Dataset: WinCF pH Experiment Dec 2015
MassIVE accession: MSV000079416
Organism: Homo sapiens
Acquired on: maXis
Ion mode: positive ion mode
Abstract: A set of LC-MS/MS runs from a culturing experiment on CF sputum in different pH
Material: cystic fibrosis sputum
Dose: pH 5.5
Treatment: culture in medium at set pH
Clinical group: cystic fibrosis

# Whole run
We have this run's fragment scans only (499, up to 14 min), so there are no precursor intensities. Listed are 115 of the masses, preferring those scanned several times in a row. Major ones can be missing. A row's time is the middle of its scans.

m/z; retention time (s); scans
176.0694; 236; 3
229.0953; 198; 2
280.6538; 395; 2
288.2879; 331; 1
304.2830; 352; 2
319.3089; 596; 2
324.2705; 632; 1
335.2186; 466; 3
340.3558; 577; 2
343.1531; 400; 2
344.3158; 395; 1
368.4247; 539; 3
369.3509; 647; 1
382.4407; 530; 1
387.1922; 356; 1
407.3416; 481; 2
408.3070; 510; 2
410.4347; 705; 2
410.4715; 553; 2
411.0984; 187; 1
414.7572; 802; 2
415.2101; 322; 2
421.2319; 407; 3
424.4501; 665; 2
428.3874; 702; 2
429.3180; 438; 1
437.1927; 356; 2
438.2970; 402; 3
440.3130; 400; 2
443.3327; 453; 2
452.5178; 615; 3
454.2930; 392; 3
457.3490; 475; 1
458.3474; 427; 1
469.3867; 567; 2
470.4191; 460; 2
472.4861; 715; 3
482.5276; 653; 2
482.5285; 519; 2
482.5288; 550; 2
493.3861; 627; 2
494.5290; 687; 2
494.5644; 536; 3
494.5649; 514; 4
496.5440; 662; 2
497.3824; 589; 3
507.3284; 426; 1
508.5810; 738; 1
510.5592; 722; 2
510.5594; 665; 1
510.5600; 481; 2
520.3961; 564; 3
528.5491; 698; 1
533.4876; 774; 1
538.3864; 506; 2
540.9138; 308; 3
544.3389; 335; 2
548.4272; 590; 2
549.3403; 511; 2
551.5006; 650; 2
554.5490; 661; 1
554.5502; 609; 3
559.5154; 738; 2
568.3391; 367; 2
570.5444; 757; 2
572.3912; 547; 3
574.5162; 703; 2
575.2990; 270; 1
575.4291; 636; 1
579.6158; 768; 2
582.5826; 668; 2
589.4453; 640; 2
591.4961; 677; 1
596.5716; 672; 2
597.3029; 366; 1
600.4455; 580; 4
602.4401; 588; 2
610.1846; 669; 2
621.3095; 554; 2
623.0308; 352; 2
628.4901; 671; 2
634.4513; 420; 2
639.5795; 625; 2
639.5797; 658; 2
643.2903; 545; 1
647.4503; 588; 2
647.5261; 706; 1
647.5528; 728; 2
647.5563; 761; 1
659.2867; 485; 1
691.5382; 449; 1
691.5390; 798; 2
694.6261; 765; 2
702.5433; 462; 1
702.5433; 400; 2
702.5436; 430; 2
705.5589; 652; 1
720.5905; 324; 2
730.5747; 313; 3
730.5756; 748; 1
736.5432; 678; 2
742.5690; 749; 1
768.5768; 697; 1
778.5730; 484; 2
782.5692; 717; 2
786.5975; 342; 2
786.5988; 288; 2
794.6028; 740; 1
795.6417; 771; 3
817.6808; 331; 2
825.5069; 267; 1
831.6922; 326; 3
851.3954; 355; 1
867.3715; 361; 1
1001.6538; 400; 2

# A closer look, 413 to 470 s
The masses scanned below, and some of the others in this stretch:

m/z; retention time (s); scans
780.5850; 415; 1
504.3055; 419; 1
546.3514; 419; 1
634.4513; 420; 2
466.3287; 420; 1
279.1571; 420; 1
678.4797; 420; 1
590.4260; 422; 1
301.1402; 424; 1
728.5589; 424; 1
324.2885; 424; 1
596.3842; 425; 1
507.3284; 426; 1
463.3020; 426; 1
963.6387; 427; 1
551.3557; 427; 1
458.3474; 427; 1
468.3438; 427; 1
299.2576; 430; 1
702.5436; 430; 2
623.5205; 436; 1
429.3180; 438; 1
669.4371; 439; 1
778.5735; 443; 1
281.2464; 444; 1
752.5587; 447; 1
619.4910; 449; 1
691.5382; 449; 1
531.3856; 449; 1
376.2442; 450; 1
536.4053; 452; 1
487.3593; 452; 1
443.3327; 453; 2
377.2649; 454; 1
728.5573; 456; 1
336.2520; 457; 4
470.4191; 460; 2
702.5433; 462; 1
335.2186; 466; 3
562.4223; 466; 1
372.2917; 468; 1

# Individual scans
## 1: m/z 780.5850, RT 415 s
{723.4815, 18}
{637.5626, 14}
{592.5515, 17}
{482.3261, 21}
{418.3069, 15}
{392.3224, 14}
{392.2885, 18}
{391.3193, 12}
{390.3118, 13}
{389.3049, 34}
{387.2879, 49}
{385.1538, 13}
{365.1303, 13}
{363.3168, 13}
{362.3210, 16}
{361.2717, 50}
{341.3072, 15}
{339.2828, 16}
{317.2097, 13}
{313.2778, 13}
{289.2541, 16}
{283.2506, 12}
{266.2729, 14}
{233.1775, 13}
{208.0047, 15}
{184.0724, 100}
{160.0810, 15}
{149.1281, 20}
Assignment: Tentative composition C45H83NO7P+. Estimated probability 0.81.
Peak assignments: 233.1775 C15H23NO+• | 317.2097 C20H29O3+ | 341.3072 C24H39N+• | 361.2717 C23H37O3+ | 385.1538 C22H26O4P+ | 387.2879 C25H39O3+ | 389.3049 C25H41O3+ | 391.3193 C25H43O3+ | 392.2885 C20H43NO4P+ | 592.5515 C42H72O+• | 637.5626 C40H78O3P+

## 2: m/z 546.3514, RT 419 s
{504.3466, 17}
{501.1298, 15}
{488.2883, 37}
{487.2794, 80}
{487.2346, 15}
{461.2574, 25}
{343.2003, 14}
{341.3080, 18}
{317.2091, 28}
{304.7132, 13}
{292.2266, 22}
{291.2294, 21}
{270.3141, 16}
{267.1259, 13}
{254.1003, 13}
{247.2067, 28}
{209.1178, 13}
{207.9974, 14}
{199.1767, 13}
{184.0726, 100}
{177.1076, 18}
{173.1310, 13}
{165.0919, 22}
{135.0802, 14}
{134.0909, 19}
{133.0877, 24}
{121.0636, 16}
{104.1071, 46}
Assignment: Ion formula C26H54NNaO7P+; adduct and structure open. Estimated probability 0.95. Likely class: Glycerophospholipids. This scan alone may not settle the call.
Peak assignments: 104.1071 C5H14NO+ | 121.0636 C8H9O+ | 135.0802 C9H11O+ | 173.1310 C13H17+ | 207.9974 C3H8NNaO6P+ | 209.1178 C12H17O3+ | 270.3141 C18H40N+ | 292.2266 C18H30NO2+ | 341.3080 C24H39N+• | 343.2003 C16H33NaO4P+ | 487.2794 C23H45NaO7P+ (loss of C3H9N) | 504.3466 C26H51NO6P+

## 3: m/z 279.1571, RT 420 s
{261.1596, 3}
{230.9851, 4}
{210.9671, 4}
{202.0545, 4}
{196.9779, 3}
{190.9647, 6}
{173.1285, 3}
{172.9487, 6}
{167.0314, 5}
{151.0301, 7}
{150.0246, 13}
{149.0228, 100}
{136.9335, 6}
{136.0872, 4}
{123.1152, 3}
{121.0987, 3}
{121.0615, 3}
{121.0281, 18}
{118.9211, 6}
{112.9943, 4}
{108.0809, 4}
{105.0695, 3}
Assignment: Ion C16H23O4+, likely [M+H]+ of C16H22O4; structure open. Estimated probability 1.00.
Peak assignments: 121.0281 C7H5O2+ | 149.0228 C8H5O3+

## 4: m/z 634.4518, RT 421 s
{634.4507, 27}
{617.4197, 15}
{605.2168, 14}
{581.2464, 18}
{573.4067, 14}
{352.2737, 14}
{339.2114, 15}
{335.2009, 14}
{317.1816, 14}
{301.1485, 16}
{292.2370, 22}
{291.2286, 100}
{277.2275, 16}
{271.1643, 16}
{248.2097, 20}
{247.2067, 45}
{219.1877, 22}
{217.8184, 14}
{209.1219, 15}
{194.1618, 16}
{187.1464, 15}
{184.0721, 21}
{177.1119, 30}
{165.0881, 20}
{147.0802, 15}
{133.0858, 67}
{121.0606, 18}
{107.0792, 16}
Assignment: Tentative composition C33H64NO10+. This scan alone may not settle the call.

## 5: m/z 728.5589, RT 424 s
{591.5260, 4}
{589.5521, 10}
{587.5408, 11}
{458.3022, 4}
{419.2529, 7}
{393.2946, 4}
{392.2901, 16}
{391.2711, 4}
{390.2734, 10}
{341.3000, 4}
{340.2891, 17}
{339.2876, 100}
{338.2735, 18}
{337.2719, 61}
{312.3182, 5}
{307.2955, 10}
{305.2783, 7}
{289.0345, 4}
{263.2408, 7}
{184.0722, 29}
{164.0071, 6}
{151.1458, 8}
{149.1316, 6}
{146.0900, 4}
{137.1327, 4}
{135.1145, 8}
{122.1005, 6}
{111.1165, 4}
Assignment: Ion formula C41H79NO7P+; adduct and structure open. Estimated probability 0.94. Likely class: Glycerophospholipids.
Peak assignments: 111.1165 C8H15+ | 137.1327 C10H17+ | 149.1316 C11H17+ | 337.2719 C21H37O3+ | 339.2876 C21H39O3+ | 390.2734 C20H41NO4P+ | 392.2901 C20H43NO4P+ | 419.2529 C21H40O6P+ | 458.3022 C24H45NO5P+ | 587.5408 C39H71O3+ | 589.5521 C39H73O3+

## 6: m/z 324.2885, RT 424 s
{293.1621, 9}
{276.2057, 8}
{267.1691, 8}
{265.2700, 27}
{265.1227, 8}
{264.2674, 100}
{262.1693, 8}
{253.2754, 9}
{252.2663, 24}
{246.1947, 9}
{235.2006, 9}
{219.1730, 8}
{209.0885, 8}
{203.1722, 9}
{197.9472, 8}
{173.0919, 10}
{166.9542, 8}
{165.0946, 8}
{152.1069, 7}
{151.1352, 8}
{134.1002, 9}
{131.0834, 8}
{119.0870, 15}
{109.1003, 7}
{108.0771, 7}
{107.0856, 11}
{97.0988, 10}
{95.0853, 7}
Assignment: Ion formula C20H38NO2+; adduct and structure open. Estimated probability 0.96.
Peak assignments: 95.0853 C7H11+ | 107.0856 C8H11+ | 109.1003 C8H13+ | 152.1069 C9H14NO+ | 252.2663 C17H34N+ (loss of C3H4O2) | 264.2674 C18H34N+ (loss of C2H4O2)

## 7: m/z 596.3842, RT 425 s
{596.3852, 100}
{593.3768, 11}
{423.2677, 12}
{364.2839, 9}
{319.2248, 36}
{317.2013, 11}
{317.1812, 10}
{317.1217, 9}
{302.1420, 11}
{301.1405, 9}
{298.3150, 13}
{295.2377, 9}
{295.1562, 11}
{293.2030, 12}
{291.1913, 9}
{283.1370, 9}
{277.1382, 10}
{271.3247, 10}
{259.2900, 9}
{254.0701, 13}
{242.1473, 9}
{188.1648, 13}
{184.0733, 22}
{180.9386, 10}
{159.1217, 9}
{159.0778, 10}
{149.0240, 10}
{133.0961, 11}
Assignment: Fragments with one fitting formula: 133.0961 C5H13N2O2+.

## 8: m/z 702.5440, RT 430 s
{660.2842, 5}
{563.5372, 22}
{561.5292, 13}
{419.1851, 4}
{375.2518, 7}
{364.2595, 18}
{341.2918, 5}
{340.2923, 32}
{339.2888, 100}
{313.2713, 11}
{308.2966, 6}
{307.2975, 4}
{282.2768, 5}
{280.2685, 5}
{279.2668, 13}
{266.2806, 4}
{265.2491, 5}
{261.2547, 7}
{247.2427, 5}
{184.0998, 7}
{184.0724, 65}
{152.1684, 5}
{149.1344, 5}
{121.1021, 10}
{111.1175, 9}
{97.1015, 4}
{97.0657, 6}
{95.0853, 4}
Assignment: Ion formula C39H77NO7P+; adduct and structure open. Estimated probability 1.00. Likely class: Glycerophospholipids.
Peak assignments: 95.0853 C7H11+ | 97.1015 C7H13+ | 111.1175 C8H15+ | 247.2427 C18H31+ | 279.2668 C19H35O+ | 282.2768 C18H36NO+ | 307.2975 C21H39O+ | 313.2713 C19H37O3+ | 339.2888 C21H39O3+ | 375.2518 C23H35O4+ | 563.5372 C37H71O3+

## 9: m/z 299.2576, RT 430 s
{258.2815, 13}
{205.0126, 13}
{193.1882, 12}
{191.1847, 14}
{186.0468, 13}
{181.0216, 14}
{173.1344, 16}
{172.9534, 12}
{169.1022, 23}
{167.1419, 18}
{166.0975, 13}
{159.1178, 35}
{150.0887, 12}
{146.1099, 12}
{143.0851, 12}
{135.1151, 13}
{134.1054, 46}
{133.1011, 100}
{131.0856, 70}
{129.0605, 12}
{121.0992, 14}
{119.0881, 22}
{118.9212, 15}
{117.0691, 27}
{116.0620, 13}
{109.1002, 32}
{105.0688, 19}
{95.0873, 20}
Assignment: Tentative composition C18H35O3+. Much of the strong signal is not assigned to this ion.

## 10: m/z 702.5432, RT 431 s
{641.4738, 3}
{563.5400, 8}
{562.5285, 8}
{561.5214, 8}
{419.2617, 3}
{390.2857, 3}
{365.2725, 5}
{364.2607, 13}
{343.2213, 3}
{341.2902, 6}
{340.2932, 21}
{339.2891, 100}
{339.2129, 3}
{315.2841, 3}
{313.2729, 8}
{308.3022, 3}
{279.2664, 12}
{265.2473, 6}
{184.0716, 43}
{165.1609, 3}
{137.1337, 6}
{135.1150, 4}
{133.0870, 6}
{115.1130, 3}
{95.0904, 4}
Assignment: Ion formula C39H77NO7P+; adduct and structure open. Estimated probability 1.00. Likely class: Glycerophospholipids.
Peak assignments: 279.2664 C19H35O+ | 313.2729 C19H37O3+ | 339.2891 C21H39O3+ | 561.5214 C37H69O3+ | 562.5285 C33H73NO3P+ | 563.5400 C37H71O3+

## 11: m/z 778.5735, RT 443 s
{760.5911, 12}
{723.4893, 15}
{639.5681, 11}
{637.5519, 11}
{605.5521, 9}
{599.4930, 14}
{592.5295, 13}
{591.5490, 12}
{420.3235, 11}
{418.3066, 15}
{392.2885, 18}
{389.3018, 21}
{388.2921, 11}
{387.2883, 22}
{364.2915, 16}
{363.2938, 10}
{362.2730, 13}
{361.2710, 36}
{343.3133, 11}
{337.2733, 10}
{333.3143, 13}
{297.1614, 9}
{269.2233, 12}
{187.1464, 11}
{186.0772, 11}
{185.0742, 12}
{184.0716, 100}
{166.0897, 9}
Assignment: Formula only (level 4): ion C45H81NO7P+; adduct uncertain.
Peak assignments: 187.1464 C14H19+ | 333.3143 C23H41O+ | 337.2733 C21H37O3+ | 361.2710 C23H37O3+ | 387.2883 C25H39O3+ | 389.3018 C25H41O3+ | 392.2885 C20H43NO4P+ | 592.5295 C37H70NO4+ | 637.5519 C43H73O3+ | 639.5681 C43H75O3+

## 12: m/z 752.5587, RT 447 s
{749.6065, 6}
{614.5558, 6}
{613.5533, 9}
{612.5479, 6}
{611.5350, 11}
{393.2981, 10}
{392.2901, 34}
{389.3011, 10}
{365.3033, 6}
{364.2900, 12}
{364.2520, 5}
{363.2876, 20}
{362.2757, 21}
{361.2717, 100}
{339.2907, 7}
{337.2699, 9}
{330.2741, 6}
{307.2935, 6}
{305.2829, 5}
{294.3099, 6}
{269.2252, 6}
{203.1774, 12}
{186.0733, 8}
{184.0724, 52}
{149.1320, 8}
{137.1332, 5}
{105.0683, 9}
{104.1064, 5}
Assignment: Ion formula C43H79NO7P+; adduct and structure open. Estimated probability 0.99.
Peak assignments: 104.1064 C5H14NO+ | 105.0683 C8H9+ | 149.1320 C11H17+ | 203.1774 C15H23+ | 269.2252 C20H29+ | 305.2829 C21H37O+ | 361.2717 C23H37O3+ | 363.2876 C23H39O3+ | 365.3033 C23H41O3+ | 389.3011 C25H41O3+ | 392.2901 C20H43NO4P+ | 393.2981 C24H41O4+ | 611.5350 C41H71O3+ | 612.5479 C37H75NO3P+ | 613.5533 C41H73O3+

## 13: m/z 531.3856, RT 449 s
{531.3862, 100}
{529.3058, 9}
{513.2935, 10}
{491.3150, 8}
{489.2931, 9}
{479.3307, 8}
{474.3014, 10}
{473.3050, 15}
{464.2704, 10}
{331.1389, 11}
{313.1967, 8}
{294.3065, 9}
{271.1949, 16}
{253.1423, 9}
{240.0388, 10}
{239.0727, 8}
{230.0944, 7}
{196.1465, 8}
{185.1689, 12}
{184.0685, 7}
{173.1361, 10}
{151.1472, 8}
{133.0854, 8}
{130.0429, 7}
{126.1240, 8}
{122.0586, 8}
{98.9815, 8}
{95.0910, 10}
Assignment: Tentative composition C27H56NaO8+. Another ion of the same compound would help confirm this.

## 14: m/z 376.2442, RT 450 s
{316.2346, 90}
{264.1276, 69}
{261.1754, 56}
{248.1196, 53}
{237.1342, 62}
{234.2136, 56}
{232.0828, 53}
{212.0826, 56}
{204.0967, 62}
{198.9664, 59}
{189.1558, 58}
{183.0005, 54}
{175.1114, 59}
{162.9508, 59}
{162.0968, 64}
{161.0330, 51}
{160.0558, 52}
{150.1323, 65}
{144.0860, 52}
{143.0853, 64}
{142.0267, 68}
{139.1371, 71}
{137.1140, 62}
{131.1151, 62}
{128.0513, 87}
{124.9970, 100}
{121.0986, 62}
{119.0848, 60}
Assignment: Tentative composition C22H34NO4+. This scan alone may not settle the call. Much of the strong signal is not assigned to this ion.

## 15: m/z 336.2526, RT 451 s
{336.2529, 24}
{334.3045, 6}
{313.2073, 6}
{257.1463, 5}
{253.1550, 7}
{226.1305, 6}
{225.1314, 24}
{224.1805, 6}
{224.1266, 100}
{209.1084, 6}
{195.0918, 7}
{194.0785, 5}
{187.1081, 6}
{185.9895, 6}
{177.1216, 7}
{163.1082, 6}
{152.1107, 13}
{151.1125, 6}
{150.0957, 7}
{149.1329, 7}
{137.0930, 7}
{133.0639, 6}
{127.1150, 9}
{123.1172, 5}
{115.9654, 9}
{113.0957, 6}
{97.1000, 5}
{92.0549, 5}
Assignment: Ion formula C20H34NO3+; adduct and structure open. Estimated probability 0.97.
Peak assignments: 97.1000 C7H13+ | 113.0957 C7H13O+ | 123.1172 C9H15+ | 133.0639 C9H9O+ | 149.1329 C11H17+ | 224.1266 C12H18NO3+ | 336.2529 precursor

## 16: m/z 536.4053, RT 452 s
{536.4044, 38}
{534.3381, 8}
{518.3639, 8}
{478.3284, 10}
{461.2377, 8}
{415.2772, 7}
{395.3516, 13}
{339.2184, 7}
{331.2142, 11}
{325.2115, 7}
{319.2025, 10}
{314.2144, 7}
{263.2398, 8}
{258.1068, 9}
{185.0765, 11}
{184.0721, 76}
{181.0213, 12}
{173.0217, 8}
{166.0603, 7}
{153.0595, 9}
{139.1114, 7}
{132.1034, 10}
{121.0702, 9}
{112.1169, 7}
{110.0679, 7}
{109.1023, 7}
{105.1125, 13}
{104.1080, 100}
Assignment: Tentative composition C28H59NO6P+. This scan alone may not settle the call.

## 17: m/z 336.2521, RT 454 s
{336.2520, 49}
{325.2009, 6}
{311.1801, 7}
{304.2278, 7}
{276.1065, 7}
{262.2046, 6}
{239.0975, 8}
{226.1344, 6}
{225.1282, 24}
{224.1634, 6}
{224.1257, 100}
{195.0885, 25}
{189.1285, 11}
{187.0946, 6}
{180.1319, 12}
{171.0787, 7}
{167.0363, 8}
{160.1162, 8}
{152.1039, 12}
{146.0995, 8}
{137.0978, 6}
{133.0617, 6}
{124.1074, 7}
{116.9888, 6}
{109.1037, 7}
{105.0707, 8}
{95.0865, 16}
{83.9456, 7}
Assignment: Ion C20H34NO3+, likely [M+H]+ of C20H33NO3; structure open. Estimated probability 0.72.
Peak assignments: 171.0787 C12H11O+ | 195.0885 C10H13NO3+• | 224.1257 C12H18NO3+ | 224.1634 C13H22NO2+ | 304.2278 C19H30NO2+ (loss of CH4O) | 336.2520 precursor

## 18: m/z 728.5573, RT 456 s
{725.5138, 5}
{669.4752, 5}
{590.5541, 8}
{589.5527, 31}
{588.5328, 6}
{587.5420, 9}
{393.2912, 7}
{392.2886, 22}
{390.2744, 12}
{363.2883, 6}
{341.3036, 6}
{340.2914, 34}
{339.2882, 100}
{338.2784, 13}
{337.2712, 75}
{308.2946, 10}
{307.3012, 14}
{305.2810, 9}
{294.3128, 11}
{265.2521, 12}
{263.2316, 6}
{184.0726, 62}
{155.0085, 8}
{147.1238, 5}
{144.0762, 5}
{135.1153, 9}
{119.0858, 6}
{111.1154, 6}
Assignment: Ion formula C41H79NO7P+; adduct and structure open. Estimated probability 0.94.
Peak assignments: 111.1154 C8H15+ | 119.0858 C9H11+ | 135.1153 C10H15+ | 265.2521 C18H33O+ | 294.3128 C20H40N+ | 305.2810 C21H37O+ | 308.2946 C20H38NO+ | 337.2712 C21H37O3+ | 338.2784 C17H41NO3P+ | 339.2882 C21H39O3+ | 341.3036 C21H41O3+ | 363.2883 C23H39O3+ | 390.2744 C20H41NO4P+ | 392.2886 C20H43NO4P+ | 588.5328 C38H70NO3+ | 589.5527 C39H73O3+

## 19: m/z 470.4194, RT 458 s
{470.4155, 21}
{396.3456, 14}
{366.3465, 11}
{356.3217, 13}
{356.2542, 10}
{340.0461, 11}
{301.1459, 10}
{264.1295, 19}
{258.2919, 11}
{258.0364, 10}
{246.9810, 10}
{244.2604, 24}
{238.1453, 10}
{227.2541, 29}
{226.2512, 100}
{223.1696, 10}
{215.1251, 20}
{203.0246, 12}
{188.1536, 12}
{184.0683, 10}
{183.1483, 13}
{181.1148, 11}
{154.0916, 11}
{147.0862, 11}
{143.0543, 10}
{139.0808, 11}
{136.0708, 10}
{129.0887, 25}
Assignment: Tentative composition C28H56NO4+. This scan alone may not settle the call. Much of the strong signal is not assigned to this ion.

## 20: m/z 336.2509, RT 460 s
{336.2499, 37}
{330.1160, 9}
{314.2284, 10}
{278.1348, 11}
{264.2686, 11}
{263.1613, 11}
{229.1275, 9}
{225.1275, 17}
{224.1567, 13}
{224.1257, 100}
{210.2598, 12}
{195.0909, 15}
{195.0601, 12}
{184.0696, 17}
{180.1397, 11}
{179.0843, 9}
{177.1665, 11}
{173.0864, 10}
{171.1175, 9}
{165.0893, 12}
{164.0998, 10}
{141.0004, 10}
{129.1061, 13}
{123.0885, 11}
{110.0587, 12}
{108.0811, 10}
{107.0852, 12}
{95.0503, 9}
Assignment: Tentative composition C20H34NO3+. Estimated probability 0.64.
Peak assignments: 107.0852 C8H11+ | 108.0811 C7H10N+ | 110.0587 C6H8NO+ | 165.0893 C10H13O2+ | 179.0843 C14H11+ | 224.1257 C12H18NO3+ | 224.1567 C17H20+• | 263.1613 C16H23O3+ (loss of C4H11N) | 264.2686 C18H34N+ (loss of C2O3) | 336.2499 precursor

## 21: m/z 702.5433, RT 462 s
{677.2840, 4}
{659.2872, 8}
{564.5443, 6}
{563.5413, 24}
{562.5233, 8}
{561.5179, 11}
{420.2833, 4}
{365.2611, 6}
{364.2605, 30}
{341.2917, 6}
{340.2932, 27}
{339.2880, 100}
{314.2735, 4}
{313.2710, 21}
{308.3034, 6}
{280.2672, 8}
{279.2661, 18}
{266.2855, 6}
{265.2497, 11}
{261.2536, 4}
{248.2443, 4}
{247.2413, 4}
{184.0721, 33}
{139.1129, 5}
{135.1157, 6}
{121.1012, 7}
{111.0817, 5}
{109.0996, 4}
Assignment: Ion formula C39H77NO7P+; adduct and structure open. Estimated probability 1.00. Likely class: Glycerophospholipids.
Peak assignments: 121.1012 C9H13+ | 135.1157 C10H15+ | 247.2413 C18H31+ | 265.2497 C18H33O+ | 279.2661 C19H35O+ | 313.2710 C19H37O3+ | 339.2880 C21H39O3+ | 420.2833 C21H43NO5P+ | 561.5179 C37H69O3+ | 563.5413 C37H71O3+

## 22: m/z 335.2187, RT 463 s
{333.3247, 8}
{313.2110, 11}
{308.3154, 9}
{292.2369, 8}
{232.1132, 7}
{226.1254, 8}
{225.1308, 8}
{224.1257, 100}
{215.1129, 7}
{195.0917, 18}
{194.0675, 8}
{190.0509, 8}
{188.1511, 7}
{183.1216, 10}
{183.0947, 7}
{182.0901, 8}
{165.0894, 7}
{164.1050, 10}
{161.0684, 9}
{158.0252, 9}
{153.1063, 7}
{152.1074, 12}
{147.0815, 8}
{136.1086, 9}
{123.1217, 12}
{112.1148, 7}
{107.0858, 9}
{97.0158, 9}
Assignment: Tentative composition C20H31O4+. The call may need more than this one scan. Much of the strong signal is not assigned to this ion.

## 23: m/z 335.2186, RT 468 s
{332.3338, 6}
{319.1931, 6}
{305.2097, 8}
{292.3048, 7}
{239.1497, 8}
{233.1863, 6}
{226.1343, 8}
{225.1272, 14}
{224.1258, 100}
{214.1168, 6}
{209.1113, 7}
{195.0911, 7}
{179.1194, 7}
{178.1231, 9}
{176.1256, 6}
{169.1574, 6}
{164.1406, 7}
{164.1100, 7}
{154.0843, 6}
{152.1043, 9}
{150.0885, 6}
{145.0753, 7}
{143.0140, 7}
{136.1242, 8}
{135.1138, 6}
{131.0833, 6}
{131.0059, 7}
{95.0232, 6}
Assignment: Fragments with one fitting formula: 145.0753 C9H9N2+, 95.0232 C4H3N2O+.

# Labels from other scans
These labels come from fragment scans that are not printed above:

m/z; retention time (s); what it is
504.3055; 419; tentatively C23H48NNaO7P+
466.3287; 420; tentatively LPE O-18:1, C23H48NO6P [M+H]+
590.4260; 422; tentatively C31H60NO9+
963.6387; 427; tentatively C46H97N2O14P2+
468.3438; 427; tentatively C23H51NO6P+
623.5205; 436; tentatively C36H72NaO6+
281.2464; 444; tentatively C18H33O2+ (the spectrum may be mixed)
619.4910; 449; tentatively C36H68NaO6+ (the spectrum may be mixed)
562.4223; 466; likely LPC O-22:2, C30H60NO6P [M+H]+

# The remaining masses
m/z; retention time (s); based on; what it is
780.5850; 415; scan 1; tentatively C45H83NO7P+
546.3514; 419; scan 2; probably C26H54NNaO7P+
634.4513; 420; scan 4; tentatively C33H64NO10+
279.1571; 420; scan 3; probably C16H22O4 [M+H]+
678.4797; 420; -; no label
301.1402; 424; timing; probably [M+Na]+ of the molecule that gives 279.1571 (C16H22O4)
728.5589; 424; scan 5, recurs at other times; C41H79NO7P+ (perhaps background, or a peak's tail)
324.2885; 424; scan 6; C20H38NO2+
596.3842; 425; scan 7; no label
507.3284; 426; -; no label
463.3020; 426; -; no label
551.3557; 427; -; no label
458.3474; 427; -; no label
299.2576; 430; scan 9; tentatively C18H35O3+ (the spectrum may be mixed)
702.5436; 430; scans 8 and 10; C39H77NO7P+
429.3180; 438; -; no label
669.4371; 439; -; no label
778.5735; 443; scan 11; C45H81NO7P+
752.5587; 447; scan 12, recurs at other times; C43H79NO7P+ (perhaps background, or a peak's tail)
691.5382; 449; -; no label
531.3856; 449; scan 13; tentatively C27H56NaO8+
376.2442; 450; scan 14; tentatively C22H34NO4+ (the spectrum may be mixed)
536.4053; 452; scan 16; tentatively C28H59NO6P+
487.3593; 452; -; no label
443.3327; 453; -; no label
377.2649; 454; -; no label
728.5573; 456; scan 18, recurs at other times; C41H79NO7P+ (perhaps background, or a peak's tail)
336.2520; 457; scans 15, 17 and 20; probably C20H33NO3 [M+H]+
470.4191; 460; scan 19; tentatively C28H56NO4+ (the spectrum may be mixed)
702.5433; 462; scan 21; C39H77NO7P+
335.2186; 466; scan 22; tentatively C20H31O4+ (the spectrum may be mixed)
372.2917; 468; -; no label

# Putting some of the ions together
- At 420 s, 2 masses probably come from one molecule, C16H22O4: 279.1571 [M+H]+ and 301.1402 [M+Na]+.